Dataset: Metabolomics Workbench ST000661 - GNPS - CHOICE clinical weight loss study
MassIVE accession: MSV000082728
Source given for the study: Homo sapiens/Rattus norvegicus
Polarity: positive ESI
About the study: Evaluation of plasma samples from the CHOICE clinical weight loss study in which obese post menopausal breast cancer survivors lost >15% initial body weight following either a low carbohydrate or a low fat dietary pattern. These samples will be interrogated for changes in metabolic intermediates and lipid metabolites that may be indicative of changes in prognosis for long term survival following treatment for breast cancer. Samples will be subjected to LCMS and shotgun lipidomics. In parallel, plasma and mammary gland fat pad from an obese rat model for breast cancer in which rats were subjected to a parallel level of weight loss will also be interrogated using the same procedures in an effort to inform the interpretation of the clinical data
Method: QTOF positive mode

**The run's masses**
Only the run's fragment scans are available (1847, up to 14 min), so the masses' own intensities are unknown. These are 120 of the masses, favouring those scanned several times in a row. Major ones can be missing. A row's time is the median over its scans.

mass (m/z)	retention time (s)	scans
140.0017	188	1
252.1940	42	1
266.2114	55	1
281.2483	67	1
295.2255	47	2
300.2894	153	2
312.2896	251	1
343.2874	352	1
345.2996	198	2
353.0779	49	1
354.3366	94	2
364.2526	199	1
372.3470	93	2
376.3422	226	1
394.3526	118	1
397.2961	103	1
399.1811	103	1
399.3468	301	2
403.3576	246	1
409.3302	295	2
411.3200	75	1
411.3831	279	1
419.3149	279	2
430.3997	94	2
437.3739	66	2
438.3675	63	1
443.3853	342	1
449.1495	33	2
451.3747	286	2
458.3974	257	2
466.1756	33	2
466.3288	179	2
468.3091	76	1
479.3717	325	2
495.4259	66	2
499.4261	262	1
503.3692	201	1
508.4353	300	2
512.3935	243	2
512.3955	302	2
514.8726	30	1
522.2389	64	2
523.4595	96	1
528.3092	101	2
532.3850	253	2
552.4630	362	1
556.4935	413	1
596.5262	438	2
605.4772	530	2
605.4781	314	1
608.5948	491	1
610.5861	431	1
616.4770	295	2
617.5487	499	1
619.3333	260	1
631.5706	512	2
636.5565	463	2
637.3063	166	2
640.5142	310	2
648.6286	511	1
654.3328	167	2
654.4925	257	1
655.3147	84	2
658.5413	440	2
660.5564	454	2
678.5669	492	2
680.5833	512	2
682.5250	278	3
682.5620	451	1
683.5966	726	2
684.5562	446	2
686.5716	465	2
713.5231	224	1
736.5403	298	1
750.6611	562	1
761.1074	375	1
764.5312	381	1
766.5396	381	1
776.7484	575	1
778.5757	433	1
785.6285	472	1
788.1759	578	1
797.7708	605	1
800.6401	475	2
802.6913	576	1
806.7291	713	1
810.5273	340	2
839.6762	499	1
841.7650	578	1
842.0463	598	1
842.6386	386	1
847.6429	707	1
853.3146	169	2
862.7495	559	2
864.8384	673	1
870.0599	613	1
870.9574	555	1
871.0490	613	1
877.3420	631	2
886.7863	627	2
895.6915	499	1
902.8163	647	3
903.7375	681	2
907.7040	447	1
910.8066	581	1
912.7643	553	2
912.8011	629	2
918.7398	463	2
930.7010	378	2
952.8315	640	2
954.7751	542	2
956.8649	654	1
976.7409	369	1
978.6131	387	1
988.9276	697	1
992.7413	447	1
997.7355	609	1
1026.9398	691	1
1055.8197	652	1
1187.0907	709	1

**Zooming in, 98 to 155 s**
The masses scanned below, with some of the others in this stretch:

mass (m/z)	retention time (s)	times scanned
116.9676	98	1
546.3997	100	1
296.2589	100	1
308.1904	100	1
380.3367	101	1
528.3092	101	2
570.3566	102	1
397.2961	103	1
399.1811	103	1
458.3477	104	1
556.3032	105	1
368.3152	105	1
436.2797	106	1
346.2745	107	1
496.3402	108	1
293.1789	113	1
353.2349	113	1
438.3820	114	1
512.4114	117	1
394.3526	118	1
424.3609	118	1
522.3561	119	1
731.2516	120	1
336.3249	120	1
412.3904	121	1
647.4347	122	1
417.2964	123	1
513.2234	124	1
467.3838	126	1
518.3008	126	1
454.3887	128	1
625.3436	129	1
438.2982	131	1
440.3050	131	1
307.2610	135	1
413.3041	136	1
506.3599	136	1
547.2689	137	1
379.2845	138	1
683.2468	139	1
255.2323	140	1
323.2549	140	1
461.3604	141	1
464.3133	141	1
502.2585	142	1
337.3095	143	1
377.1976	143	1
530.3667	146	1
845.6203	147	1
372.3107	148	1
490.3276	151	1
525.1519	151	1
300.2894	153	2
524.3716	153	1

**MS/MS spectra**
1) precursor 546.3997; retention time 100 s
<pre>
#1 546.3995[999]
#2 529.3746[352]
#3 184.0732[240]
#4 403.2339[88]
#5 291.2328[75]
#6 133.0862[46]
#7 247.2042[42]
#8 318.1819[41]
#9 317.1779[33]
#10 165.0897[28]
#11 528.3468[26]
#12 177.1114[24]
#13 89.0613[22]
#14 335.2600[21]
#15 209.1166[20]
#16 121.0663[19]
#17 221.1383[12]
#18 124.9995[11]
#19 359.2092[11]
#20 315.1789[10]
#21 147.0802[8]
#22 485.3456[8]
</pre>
Precursor loses NH3 to 529.3746. No confident formula. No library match.

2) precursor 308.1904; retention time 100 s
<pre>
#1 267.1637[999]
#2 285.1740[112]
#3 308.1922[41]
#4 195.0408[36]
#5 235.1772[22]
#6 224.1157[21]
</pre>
Candidate ion formulas, none certain: C14H30NO4S+, score 0.13. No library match.

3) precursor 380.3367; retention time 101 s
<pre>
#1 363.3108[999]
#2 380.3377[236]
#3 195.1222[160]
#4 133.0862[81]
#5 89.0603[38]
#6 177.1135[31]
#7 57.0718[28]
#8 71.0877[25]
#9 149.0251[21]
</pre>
[M+NH4]+ of C20H42O5; probably 3,6,9,12-Tetraoxatetracosan-1-ol, CCCCCCCCCCCCOCCOCCOCCOCCO or a near isomer. Likely class: Organooxygen compounds.
Peaks:
  195.1222 = C8H19O5+
  363.3108 = C20H43O5+ (loss of NH3)
  380.3377 = C20H46NO5+ (precursor)

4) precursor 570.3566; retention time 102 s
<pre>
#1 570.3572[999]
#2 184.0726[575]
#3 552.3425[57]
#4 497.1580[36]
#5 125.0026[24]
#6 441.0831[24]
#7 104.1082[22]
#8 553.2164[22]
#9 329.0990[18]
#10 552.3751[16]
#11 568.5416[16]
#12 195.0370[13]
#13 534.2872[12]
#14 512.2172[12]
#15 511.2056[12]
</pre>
Fragments are those of a lysophosphatidylcholine. Mass fits LPC 22:5, C30H52NO7P, as [M+H]+.

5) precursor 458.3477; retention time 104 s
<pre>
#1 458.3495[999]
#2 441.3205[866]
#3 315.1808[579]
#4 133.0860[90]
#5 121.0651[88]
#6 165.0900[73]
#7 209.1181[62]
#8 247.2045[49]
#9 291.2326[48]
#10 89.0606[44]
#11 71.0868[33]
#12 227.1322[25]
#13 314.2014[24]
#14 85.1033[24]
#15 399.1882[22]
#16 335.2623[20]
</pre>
C25H48NO6+; most likely C25H44O6 as [M+NH4]+. No structure assigned. Likely class: Benzene and substituted derivatives.
Candidates for C25H44O6 [M+NH4]+, with the chance of each:
  CCCCCCC(C)(C)c1ccc(OCCOCCOCCOCCOCCO)cc1 (0.50)
  CCCCCCCCCc1ccc(OCCOCCOCCOCCOCCO)cc1 (0.06)
  CCC(C)CCC(CC)c1ccc(OCCOCCOCCOCCOCCO)cc1 (0.04)
  CCCCCC(C)(CC)c1ccc(OCCOCCOCCOCCOCCO)cc1 (0.04)
  something else (0.36)
Peaks:
  121.0651 = C8H9O+
  209.1181 = C12H17O3+
  315.1808 = C16H27O6+
  441.3205 = C25H45O6+ (loss of NH3)
  458.3495 = C25H48NO6+ (precursor)

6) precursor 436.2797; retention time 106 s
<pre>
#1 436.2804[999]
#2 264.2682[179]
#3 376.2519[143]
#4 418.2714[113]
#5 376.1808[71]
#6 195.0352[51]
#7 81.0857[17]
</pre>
Precursor loses H2O to 418.2714. Candidate ion formulas, none certain: C23H38N3O5+, score 0.67. The first would be C23H37N3O5 as [M+H]+. If C23H38N3O5+: assigned product ions: 418.2714 C23H36N3O4+, 376.2519 C22H34NO4+, 264.2682 C18H34N+. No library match.

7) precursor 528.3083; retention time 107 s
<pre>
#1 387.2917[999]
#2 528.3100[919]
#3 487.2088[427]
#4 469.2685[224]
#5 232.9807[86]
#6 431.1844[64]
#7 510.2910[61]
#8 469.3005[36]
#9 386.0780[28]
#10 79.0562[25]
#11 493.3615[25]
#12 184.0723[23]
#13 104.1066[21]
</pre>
lysophosphatidylethanolamine; LPE 22:5; C27H46NO7P; [M+H]+.
Peaks:
  387.2917 = C25H39O3+
  528.3100 = C27H47NO7P+ (precursor)

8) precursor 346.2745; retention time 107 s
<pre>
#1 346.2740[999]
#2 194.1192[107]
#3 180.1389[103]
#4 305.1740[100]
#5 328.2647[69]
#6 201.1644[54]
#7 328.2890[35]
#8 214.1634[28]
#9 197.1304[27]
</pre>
The ion is C22H36NO2+.
Peaks:
  180.1389 = C11H18NO+
  194.1192 = C11H16NO2+
  201.1644 = C15H21+
  328.2647 = C22H34NO+ (loss of H2O)
  346.2740 = C22H36NO2+ (precursor)

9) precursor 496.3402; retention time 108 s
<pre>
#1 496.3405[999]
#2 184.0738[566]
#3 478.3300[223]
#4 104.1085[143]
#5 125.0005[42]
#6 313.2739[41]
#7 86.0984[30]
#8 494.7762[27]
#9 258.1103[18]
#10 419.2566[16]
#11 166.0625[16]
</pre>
[M+H]+ of LPC 16:0, C24H50NO7P (rule-based lipid annotation).
Peaks:
  125.0005 = C2H6O4P+
  184.0738 = C5H15NO4P+
  313.2739 = C19H37O3+
  478.3300 = C24H49NO6P+ (loss of H2O)
  496.3405 = C24H51NO7P+ (precursor)

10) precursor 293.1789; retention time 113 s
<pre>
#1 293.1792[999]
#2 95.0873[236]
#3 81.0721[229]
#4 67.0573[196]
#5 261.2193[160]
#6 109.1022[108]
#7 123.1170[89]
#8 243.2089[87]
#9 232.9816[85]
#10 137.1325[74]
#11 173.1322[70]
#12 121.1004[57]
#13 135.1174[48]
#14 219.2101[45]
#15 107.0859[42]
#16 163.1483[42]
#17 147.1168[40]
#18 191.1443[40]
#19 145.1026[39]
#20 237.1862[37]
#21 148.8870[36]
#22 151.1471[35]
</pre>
Fragments with one fitting formula: 163.1483 C12H19+, 147.1168 C11H15+, 145.1026 C11H13+, 137.1325 C10H17+, 135.1174 C10H15+, 123.1170 C9H15+, 109.1022 C8H13+, 107.0859 C8H11+. No confident formula. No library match.

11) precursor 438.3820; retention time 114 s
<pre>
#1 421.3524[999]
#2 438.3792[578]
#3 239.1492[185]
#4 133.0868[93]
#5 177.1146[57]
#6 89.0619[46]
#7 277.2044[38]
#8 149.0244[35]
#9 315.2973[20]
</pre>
C23H52NO6+; most likely C23H48O6 as [M+NH4]+. No structure assigned. Likely class: Organooxygen compounds.
Candidates for C23H48O6 [M+NH4]+, with the chance of each:
  2-[2-[2-[2-(2-tridecoxyethoxy)ethoxy]ethoxy]ethoxy]ethanol, CCCCCCCCCCCCCOCCOCCOCCOCCOCCO (0.20)
  CCCCCCCCCCCC(C)OCCOCCOCCOCCOCCO (in silico) (0.08)
  CC(C)CC(C)CCCC(C)CCOCCOCCOCCOCCOCCO (0.03)
  something else (0.69)
Peaks:
  239.1492 = C10H23O6+
  421.3524 = C23H49O6+ (loss of NH3)
  438.3792 = C23H52NO6+ (precursor)

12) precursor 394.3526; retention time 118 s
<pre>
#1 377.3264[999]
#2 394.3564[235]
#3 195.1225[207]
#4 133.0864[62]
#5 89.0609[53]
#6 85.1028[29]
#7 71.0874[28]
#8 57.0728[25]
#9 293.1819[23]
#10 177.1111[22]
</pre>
C21H48NO5+; most likely C21H44O5 as [M+NH4]+. No structure assigned. Likely class: Organooxygen compounds.
Candidates for C21H44O5 [M+NH4]+, with the chance of each:
  2-[2-[2-(2-tridecoxyethoxy)ethoxy]ethoxy]ethanol, CCCCCCCCCCCCCOCCOCCOCCOCCO (0.26)
  2-[2-[2-[2-(11-methyldodecoxy)ethoxy]ethoxy]ethoxy]ethanol, CC(C)CCCCCCCCCCOCCOCCOCCOCCO (0.03)
  something else (0.71)
Peaks:
  195.1225 = C8H19O5+
  377.3264 = C21H45O5+ (loss of NH3)
  394.3564 = C21H48NO5+ (precursor)

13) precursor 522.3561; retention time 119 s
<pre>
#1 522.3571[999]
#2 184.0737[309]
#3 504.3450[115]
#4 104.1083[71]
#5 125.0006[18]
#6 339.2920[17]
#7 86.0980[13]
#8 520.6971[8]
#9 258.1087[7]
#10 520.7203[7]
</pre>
Fragments are those of a lysophosphatidylcholine. Mass fits LPC 18:1, C26H52NO7P, as [M+H]+.
Peaks:
  104.1083 = C5H14NO+
  125.0006 = C2H6O4P+
  184.0737 = C5H15NO4P+
  339.2920 = C21H39O3+
  504.3450 = C26H51NO6P+ (loss of H2O)
  522.3571 = C26H53NO7P+ (precursor)

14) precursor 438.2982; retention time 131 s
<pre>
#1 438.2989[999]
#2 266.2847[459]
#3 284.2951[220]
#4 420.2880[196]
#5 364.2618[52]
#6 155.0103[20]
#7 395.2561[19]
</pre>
C21H44NO6P, seen as [M+H]+: LPE O-16:1. The chain is known only by its carbons and double bonds. (ether lysophosphatidylethanolamine).
Peaks:
  155.0103 = C3H8O5P+
  266.2847 = C18H36N+
  284.2951 = C18H38NO+
  364.2618 = C18H39NO4P+ (loss of C3H6O2)
  420.2880 = C21H43NO5P+ (loss of H2O)
  438.2989 = C21H45NO6P+ (precursor)

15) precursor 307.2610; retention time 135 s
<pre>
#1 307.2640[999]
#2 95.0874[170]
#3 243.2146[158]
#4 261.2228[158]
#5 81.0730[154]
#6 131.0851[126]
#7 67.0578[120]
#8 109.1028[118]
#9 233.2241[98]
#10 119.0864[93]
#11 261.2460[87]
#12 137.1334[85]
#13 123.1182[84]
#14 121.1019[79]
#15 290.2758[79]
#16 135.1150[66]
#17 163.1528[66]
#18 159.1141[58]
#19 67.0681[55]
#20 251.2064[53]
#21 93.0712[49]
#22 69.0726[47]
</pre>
Fragments with one fitting formula: 93.0712 C7H9+. No confident formula. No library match.

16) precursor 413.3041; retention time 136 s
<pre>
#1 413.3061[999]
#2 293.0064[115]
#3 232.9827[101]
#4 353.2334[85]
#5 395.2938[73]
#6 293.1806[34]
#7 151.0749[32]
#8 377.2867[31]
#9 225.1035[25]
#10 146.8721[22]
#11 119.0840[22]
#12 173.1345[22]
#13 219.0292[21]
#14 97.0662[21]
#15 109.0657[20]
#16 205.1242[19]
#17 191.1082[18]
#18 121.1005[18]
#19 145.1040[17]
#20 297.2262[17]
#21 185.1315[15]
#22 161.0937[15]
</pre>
Tentative composition C27H41O3+.

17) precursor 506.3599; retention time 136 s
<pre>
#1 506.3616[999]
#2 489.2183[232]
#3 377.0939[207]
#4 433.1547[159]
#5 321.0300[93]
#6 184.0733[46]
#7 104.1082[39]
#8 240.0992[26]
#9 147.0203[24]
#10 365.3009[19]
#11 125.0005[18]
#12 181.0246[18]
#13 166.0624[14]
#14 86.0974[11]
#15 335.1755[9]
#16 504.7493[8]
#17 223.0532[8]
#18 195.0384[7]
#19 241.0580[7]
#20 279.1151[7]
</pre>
Tentative composition C26H53NO6P+.

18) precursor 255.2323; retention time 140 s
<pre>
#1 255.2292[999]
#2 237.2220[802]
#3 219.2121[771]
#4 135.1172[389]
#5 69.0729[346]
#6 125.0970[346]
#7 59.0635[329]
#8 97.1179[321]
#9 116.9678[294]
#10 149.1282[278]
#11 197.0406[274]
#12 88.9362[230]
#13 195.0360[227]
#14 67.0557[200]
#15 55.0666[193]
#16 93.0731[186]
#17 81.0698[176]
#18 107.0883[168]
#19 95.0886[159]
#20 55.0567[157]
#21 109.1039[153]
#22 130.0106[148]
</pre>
Precursor loses H2O to 237.2220, 2 H2O to 219.2121. Candidate ion formulas, none certain: C16H31O2+, score 0.74. If C16H31O2+: fragment formulas: 237.2220 C16H29O+, 219.2121 C16H27+, 135.1172 C10H15+, 125.0970 C8H13O+, 81.0698 C6H9+. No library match.

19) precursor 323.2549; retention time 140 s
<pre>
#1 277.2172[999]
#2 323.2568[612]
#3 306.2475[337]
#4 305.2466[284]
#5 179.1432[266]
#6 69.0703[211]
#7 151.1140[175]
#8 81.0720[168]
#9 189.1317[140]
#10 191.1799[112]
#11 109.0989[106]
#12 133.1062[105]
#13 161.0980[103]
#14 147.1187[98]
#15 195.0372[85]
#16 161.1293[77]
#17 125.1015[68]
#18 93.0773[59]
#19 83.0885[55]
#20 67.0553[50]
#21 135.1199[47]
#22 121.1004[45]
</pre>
Precursor loses H2O to 305.2466. Fragments with one fitting formula: 69.0703 C5H9+. No confident formula. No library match.

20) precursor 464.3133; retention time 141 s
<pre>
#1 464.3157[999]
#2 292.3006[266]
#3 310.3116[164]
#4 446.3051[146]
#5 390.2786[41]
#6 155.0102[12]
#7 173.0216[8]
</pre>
[M+H]+ of LPE O-18:2, C23H46NO6P.
Peaks:
  155.0102 = C3H8O5P+
  292.3006 = C20H38N+
  310.3116 = C20H40NO+
  390.2786 = C20H41NO4P+ (loss of C3H6O2)
  446.3051 = C23H45NO5P+ (loss of H2O)
  464.3157 = C23H47NO6P+ (precursor)

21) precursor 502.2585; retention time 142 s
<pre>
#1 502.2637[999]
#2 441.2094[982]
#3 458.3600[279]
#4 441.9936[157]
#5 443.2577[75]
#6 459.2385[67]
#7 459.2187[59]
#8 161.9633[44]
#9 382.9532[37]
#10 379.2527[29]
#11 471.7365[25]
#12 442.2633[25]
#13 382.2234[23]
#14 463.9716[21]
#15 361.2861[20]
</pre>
No confident formula. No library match.

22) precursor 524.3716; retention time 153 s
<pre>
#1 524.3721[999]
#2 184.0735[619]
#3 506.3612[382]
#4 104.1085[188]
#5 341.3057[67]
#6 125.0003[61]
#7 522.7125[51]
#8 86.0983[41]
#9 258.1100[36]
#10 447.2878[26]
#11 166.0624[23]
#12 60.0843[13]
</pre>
[M+H]+ of LPC 18:0, C26H54NO7P (rule-based lipid annotation).
Peaks:
  125.0003 = C2H6O4P+
  184.0735 = C5H15NO4P+
  258.1100 = C8H21NO6P+
  341.3057 = C21H41O3+
  447.2878 = C23H44O6P+
  506.3612 = C26H53NO6P+ (loss of H2O)
  524.3721 = C26H55NO7P+ (precursor)

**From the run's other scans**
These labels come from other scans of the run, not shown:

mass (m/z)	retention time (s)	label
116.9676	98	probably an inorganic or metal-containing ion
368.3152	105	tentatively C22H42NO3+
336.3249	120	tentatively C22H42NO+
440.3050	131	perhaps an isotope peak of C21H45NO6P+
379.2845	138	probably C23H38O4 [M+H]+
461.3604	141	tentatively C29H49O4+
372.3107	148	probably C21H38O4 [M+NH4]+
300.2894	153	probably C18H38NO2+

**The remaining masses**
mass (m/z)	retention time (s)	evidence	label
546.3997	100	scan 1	not assigned
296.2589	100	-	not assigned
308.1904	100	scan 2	not assigned
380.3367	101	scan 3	likely 3,6,9,12-Tetraoxatetracosan-1-ol or an isomer, C20H42O5 [M+NH4]+, usually a lab contaminant
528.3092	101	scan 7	LPE 22:5, C27H46NO7P [M+H]+
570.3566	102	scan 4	LPC 22:5, C30H52NO7P [M+H]+
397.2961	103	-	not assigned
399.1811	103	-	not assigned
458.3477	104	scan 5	probably C25H44O6 [M+NH4]+
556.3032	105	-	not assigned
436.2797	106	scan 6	not assigned
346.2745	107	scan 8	C22H36NO2+
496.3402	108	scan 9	LPC 16:0, C24H50NO7P [M+H]+
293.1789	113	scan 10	not assigned
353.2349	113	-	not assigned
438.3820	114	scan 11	probably C23H48O6 [M+NH4]+
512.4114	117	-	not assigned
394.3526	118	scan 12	probably C21H44O5 [M+NH4]+
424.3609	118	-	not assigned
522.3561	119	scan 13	LPC 18:1, C26H52NO7P [M+H]+
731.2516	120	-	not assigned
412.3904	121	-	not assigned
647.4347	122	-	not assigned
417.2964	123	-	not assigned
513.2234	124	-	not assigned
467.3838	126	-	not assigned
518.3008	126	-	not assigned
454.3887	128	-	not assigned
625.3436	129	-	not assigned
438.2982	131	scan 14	putatively LPE O-16:1, C21H44NO6P [M+H]+
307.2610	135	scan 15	not assigned
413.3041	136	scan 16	tentatively C27H41O3+
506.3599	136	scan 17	tentatively C26H53NO6P+
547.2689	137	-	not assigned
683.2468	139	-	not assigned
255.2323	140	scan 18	not assigned
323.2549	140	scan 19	not assigned
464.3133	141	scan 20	LPE O-18:2, C23H46NO6P [M+H]+
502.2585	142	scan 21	not assigned
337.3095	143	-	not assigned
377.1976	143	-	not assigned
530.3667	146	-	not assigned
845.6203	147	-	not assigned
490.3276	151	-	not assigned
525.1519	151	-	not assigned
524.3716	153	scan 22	LPC 18:0, C26H54NO7P [M+H]+